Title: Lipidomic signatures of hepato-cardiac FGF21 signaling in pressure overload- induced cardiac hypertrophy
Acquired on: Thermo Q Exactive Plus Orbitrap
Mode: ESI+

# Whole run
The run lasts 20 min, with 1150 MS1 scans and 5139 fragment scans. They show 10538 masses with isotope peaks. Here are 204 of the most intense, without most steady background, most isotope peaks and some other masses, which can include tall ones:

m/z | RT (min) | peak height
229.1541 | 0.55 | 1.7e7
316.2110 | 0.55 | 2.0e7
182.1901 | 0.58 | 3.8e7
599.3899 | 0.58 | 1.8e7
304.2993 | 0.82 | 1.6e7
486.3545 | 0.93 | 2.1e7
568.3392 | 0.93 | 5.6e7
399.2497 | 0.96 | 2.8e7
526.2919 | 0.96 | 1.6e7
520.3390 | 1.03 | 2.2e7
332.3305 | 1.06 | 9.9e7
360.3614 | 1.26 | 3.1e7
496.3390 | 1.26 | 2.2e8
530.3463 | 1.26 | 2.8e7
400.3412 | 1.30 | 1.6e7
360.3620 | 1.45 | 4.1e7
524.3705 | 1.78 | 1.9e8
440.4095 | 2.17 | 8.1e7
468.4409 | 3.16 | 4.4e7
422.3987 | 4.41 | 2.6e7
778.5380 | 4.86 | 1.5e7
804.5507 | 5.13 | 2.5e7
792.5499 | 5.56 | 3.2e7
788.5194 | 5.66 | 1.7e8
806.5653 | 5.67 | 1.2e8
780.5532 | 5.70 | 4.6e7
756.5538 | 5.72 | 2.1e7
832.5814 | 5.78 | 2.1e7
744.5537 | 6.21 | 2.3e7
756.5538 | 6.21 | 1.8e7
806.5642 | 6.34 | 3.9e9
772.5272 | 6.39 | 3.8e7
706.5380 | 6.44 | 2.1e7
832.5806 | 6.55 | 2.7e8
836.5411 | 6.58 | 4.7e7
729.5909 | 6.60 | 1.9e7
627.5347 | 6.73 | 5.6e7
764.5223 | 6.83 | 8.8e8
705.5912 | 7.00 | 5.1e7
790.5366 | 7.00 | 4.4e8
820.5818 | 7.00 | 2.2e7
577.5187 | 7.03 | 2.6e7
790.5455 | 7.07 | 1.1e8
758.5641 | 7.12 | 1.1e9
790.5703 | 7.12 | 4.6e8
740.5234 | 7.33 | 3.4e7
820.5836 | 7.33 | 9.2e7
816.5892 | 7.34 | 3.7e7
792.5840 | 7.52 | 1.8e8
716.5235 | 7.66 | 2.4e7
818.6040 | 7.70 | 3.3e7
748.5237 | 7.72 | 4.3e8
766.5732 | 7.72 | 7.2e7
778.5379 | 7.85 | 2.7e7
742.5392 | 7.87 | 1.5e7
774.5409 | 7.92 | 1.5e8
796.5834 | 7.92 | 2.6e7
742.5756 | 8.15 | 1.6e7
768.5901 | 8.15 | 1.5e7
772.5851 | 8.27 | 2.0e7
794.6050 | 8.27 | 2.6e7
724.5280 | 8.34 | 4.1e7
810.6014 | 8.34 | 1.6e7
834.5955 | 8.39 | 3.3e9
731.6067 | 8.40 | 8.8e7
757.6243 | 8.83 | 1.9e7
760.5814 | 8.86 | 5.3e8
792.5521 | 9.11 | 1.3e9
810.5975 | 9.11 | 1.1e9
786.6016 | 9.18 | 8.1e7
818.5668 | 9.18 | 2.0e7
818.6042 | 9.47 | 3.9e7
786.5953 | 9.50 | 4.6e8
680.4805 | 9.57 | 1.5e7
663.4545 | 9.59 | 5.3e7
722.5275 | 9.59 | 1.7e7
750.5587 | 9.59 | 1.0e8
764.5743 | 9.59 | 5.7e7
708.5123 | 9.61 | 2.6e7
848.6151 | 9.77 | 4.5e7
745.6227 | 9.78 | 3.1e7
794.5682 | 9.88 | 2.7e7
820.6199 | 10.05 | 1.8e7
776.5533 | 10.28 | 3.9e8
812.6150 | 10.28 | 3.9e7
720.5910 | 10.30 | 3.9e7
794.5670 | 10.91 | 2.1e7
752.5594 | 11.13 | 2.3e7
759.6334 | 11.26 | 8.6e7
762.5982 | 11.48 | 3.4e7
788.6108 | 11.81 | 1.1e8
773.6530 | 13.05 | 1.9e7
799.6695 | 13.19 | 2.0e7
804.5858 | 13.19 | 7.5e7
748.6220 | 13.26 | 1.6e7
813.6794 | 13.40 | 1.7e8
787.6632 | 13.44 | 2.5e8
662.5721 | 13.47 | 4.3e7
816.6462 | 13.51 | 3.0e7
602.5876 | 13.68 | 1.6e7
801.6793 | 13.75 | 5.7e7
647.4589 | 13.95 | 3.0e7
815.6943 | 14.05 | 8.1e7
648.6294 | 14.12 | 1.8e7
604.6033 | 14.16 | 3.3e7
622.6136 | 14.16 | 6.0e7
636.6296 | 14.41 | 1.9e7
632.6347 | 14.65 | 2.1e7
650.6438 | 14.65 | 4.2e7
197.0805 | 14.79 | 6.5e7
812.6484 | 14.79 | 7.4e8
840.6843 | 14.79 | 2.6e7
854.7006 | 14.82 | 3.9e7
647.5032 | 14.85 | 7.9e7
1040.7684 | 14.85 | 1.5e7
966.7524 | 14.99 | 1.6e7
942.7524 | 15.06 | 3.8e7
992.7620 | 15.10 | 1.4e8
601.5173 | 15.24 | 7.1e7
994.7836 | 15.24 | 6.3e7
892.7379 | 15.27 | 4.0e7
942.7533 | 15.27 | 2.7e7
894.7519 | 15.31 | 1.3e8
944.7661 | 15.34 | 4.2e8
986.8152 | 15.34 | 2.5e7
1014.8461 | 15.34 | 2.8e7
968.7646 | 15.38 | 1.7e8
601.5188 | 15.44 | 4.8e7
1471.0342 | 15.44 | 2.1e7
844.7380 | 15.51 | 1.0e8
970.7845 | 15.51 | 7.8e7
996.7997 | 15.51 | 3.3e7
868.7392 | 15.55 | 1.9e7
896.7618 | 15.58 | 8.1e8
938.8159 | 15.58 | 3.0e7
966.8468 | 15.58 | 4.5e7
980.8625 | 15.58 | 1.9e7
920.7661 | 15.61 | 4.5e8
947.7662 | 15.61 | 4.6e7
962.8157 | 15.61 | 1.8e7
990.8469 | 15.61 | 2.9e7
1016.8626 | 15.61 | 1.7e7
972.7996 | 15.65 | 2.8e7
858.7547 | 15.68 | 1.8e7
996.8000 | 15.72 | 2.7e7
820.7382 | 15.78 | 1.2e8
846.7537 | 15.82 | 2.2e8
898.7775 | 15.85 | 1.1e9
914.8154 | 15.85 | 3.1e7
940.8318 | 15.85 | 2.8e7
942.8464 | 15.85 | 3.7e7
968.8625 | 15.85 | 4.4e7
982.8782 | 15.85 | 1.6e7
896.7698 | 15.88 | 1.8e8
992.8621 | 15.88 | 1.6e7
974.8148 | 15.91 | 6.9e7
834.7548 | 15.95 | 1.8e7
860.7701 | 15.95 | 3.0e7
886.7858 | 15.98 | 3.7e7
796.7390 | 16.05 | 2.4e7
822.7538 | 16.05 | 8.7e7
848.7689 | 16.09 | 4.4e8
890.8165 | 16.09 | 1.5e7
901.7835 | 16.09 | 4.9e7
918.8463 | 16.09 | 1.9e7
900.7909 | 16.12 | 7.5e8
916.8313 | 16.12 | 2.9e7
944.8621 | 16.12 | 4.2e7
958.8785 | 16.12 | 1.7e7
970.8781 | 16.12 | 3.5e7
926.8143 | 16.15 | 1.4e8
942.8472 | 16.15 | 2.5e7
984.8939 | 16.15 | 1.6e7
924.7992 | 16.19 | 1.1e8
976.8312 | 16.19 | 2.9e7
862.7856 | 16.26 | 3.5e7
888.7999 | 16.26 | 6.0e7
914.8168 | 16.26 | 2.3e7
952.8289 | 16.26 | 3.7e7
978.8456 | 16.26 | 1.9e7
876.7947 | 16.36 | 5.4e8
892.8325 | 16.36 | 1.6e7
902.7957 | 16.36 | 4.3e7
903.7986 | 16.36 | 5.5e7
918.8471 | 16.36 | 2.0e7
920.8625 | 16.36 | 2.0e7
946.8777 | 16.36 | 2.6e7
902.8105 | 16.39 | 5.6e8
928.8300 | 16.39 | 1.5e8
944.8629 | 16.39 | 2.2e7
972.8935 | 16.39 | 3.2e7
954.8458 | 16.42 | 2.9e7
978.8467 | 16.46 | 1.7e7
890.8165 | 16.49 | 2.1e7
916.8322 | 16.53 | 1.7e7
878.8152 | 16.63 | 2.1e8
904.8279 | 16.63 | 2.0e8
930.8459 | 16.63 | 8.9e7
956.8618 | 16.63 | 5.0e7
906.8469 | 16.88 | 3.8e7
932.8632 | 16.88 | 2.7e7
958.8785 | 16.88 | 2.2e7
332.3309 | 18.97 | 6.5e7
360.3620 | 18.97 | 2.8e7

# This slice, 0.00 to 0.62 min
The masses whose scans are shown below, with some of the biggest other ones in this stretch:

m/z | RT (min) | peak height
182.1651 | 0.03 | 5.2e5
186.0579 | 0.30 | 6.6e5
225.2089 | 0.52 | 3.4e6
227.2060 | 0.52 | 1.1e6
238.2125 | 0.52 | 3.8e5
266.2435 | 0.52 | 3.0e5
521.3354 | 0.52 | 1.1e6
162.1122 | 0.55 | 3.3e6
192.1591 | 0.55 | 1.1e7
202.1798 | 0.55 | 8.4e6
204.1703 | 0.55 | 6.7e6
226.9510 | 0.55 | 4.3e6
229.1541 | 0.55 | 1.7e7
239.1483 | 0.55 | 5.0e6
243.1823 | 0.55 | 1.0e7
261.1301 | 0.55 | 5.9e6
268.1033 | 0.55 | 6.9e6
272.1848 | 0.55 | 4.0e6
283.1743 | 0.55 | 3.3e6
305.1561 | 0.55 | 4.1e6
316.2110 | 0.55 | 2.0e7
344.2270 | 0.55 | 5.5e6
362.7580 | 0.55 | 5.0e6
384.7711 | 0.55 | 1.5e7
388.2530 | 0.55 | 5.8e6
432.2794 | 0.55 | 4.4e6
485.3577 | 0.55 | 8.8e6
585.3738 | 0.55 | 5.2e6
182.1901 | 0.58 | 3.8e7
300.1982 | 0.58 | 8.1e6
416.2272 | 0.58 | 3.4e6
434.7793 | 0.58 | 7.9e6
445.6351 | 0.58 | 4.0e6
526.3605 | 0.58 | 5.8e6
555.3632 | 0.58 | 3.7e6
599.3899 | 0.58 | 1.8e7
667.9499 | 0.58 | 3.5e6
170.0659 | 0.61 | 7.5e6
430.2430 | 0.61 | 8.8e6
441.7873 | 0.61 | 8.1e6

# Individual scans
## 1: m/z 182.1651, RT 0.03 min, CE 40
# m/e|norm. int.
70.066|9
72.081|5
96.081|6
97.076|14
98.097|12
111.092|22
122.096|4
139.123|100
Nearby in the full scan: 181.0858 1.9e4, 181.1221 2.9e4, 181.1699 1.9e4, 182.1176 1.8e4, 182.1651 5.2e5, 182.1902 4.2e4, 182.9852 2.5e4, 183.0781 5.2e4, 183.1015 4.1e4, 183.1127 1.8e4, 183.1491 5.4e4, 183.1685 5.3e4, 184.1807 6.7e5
C10H20N3+; most likely C10H19N3 as [M+H]+. No structure assigned. (p = 0.82)

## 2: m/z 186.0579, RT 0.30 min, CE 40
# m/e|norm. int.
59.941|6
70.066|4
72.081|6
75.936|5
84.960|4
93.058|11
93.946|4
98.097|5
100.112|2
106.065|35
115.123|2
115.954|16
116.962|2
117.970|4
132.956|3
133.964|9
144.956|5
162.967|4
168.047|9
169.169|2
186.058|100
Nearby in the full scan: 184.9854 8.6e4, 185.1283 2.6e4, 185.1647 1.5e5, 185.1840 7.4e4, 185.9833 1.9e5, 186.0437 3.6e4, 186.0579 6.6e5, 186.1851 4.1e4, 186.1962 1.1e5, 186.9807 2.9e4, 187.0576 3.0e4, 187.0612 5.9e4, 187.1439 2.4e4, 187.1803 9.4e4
Tentative composition C8H12NO2S+. This spectrum alone may not be enough to confirm it.

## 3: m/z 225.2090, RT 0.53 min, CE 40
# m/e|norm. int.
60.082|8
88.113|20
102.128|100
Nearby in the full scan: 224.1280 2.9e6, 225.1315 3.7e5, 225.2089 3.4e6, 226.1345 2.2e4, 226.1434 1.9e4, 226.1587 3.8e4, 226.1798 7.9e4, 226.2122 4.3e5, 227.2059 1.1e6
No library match. No formula scored well. By mass alone: 102.128 C6H16N+, 88.113 C5H14N+, 60.082 C3H10N+.

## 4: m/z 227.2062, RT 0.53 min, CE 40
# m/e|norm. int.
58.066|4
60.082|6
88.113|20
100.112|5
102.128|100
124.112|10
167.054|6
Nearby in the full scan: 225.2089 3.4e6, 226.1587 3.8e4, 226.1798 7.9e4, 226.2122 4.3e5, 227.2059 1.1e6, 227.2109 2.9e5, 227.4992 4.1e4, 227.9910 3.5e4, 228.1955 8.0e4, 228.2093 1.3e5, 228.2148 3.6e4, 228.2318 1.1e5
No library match. No formula scored well.

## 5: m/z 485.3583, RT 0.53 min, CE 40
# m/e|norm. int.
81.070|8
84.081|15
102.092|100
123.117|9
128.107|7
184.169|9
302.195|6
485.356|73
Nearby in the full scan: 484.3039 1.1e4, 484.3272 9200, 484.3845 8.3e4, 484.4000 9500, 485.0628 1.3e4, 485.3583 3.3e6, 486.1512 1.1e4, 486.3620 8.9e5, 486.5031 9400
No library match. Ranked ion formulas (unconfirmed): C26H49N2O6+, score 0.74. By mass alone: 123.117 C9H15+, 84.081 C5H10N+, 81.070 C6H9+. Often a marker: 84.081 (lysine or pipecolate immonium); isomers are possible.

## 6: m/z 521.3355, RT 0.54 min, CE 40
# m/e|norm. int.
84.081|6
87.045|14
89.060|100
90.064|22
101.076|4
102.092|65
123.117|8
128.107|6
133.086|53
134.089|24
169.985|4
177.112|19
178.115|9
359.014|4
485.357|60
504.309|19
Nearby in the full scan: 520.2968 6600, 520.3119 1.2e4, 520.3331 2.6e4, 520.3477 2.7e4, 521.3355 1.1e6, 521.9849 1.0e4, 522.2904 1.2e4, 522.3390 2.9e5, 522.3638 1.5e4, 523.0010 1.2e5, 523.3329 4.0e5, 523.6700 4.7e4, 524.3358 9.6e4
Ion formula C22H50NO12+; adduct and structure open. (p = 0.96) Class: Organooxygen compounds. The selected precursor is its M+1 isotope peak.

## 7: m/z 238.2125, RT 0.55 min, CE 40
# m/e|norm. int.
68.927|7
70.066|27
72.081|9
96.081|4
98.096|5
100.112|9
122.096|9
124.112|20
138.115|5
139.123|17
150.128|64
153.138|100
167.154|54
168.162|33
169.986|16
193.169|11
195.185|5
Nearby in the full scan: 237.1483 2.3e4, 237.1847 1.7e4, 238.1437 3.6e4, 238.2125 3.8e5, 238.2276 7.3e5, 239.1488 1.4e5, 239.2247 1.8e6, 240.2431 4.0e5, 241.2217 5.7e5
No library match. No formula scored well. By mass alone: 100.112 C6H14N+. The spectrum may be mixed.

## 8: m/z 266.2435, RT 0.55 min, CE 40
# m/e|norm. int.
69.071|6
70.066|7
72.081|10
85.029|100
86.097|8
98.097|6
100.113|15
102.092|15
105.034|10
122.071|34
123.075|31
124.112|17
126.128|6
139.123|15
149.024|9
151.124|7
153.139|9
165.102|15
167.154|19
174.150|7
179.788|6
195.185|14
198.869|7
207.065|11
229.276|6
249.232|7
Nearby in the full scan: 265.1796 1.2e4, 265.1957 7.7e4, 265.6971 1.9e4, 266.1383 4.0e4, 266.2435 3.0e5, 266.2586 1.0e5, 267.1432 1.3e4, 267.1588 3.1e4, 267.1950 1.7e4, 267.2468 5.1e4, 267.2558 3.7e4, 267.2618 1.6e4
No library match. No formula scored well.

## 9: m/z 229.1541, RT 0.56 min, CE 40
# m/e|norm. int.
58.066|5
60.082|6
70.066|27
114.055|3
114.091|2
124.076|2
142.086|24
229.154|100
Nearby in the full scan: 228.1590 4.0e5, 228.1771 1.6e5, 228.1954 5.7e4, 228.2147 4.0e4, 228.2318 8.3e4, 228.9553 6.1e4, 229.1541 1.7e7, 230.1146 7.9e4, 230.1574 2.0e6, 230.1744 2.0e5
Likely Tmap, CC(C(=O)N1CCCC1C(=O)[O-])[N+](C)(C)C (C11H21N2O3, [M]+). (p = 0.70). Class: Carboxylic acids and derivatives.
Structure candidates for C11H20N2O3 [M]+, most likely first: Tmap, CC(C(=O)N1CCCC1C(=O)[O-])[N+](C)(C)C, p=0.70; other, p=0.30

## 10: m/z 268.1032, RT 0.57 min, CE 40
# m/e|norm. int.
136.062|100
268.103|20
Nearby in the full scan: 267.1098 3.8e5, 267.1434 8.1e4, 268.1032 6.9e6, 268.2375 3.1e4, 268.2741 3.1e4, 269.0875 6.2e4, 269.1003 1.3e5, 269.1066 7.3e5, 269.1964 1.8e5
Likely Adenosine, Nc1ncnc2c1ncn2C1OC(CO)C(O)C1O (C10H13N5O4, [M+H]+). (p = 0.78).
Structure candidates for C10H13N5O4 [M+H]+, most likely first: Adenosine, Nc1ncnc2c1ncn2C1OC(CO)C(O)C1O, p=0.78; other, p=0.22

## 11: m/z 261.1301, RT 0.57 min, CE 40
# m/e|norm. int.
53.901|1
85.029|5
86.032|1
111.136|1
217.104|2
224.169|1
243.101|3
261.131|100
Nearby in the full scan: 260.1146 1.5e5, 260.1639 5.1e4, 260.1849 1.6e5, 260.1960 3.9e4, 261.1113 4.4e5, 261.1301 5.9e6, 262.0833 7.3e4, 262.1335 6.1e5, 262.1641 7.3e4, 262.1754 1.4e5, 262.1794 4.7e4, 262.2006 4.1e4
Ion formula C10H22NaO6+; adduct and structure open. This ion alone may not settle the call.

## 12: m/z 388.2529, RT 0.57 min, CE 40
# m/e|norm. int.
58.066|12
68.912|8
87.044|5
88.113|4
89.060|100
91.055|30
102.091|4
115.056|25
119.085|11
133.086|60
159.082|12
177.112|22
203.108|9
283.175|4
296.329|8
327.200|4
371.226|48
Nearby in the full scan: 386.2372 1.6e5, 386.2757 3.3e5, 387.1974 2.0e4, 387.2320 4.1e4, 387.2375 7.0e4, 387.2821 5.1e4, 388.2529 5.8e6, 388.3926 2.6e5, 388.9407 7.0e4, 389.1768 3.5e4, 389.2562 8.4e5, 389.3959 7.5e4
Likely Octaethylene glycol, OCCOCCOCCOCCOCCOCCOCCOCCO (C16H34O9, [M+NH4]+). (p = 0.87). Class: Organooxygen compounds.
Structure candidates for C16H34O9 [M+NH4]+, most likely first: Octaethylene glycol, OCCOCCOCCOCCOCCOCCOCCOCCO, p=0.87; other, p=0.13

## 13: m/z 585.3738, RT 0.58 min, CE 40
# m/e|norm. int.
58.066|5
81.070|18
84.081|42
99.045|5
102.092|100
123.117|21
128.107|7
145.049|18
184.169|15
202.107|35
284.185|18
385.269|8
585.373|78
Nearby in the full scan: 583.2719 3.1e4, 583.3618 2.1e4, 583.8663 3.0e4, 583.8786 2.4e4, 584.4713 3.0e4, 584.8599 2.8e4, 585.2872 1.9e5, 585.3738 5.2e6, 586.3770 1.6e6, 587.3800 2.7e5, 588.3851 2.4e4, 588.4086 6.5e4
Tentative composition C30H53N2O9+. (p = 0.69).
Structure candidates for C30H52N2O9 [M+H]+, most likely first: CC1(C)CC(OC(=O)CCC(=O)OC2CC(C)(C)N(CCOC(=O)CCC(=O)O)C(C)(C)C2)CC(C)(C)N1CCO (in silico), p=0.10; other, p=0.90

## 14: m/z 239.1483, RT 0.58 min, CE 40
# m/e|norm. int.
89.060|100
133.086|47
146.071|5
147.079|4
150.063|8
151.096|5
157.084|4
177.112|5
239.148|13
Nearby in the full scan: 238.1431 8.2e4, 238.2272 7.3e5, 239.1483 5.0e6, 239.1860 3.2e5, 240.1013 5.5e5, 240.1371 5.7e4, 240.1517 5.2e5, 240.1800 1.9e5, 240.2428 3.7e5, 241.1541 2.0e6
[M+H]+ of C10H22O6; a weak lead is pentaethylene glycol, OCCOCCOCCOCCOCCO or something close to it. (p = 0.56).
Structure candidates for C10H22O6 [M+H]+, most likely first: pentaethylene glycol, OCCOCCOCCOCCOCCO, p=0.45; other, p=0.55

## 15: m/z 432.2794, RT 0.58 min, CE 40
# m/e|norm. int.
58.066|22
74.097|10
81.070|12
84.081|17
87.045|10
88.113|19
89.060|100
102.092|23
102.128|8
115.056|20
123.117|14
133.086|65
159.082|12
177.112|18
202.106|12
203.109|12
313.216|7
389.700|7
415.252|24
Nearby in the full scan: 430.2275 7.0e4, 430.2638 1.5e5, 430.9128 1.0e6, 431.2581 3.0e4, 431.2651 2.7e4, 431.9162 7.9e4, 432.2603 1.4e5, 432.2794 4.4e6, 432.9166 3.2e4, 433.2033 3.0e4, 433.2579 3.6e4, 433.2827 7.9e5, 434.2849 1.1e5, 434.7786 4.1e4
Ion formula C18H42NO10+; adduct and structure open. (p = 0.98) Class: Organooxygen compounds. A better scan would help confirm this.

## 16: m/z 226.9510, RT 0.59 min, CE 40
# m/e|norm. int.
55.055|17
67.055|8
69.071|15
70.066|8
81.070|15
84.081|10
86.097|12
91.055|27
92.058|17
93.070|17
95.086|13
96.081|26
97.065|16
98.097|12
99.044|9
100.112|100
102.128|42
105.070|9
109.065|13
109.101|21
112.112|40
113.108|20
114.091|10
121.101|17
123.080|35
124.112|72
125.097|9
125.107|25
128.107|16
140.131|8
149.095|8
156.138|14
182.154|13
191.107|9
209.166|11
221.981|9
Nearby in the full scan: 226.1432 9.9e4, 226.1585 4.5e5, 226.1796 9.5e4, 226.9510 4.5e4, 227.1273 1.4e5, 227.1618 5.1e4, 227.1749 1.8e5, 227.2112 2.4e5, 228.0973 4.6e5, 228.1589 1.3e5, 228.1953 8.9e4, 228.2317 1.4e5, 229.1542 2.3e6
Reads as salt cluster ion. A better scan would help confirm this. (p = 0.95) The spectrum may be mixed.

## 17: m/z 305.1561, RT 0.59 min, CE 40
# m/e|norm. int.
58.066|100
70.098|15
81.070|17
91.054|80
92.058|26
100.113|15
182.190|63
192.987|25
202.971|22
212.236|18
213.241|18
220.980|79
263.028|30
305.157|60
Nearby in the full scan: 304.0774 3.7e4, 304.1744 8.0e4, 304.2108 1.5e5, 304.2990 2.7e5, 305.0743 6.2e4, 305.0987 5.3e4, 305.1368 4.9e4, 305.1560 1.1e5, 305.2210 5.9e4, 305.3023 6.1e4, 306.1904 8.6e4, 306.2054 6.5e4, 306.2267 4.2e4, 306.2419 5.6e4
Ion formula C12H26NaO7+; adduct and structure open. This ion alone may not settle the call. Some main peaks are unassigned, so the spectrum may be mixed. The spectrum may be mixed.

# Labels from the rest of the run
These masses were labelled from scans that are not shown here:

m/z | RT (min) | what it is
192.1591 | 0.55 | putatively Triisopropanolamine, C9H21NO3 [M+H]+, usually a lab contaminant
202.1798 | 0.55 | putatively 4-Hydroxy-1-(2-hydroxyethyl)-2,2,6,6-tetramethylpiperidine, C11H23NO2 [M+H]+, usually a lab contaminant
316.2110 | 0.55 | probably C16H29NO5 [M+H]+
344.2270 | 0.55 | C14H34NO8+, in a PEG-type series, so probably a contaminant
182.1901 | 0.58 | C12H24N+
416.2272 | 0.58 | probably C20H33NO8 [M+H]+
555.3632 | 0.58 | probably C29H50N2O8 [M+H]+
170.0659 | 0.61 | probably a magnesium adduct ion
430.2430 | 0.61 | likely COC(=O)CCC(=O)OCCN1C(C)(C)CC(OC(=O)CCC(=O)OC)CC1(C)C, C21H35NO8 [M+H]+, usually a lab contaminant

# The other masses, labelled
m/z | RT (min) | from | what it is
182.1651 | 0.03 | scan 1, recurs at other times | probably C10H19N3 [M+H]+ (perhaps background, or a peak's tail)
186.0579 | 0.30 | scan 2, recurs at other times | tentatively C8H12NO2S+ (perhaps background, or a peak's tail)
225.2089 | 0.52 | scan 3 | unknown
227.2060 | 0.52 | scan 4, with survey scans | probably an isotope peak of 225.2089
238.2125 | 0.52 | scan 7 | unknown
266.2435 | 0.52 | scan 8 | unknown
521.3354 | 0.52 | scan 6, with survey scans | probably an isotope peak of 520.3319
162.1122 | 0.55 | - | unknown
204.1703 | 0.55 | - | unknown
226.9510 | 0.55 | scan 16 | probably a salt cluster ion
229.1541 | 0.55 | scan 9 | likely Tmap, C11H21N2O3 [M]+
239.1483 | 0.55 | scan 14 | tentatively pentaethylene glycol or an isomer, C10H22O6 [M+H]+, usually a lab contaminant
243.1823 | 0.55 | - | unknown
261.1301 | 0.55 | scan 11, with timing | probably [M+Na]+ of the molecule that gives 239.1483 (tentatively pentaethylene glycol or an isomer), usually a lab contaminant
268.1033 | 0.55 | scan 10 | likely Adenosine, C10H13N5O4 [M+H]+
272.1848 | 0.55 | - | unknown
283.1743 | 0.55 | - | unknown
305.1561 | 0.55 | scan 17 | probably C12H26NaO7+ (the spectrum may be mixed)
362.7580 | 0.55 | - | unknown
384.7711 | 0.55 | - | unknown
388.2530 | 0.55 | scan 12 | likely Octaethylene glycol, C16H34O9 [M+NH4]+, usually a lab contaminant
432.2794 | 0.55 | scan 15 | probably C18H42NO10+, in a PEG-type series, so probably a contaminant
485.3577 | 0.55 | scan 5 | unknown
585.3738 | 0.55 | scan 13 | tentatively C30H53N2O9+
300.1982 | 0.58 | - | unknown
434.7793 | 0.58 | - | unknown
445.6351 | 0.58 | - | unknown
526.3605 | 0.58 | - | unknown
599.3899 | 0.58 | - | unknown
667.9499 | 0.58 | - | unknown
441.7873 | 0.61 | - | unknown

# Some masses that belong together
- At 0.55 min, 2 masses probably come from one molecule, tentatively pentaethylene glycol or an isomer (C10H22O6), usually a lab contaminant: 239.1483 [M+H]+ and 261.1301 [M+Na]+.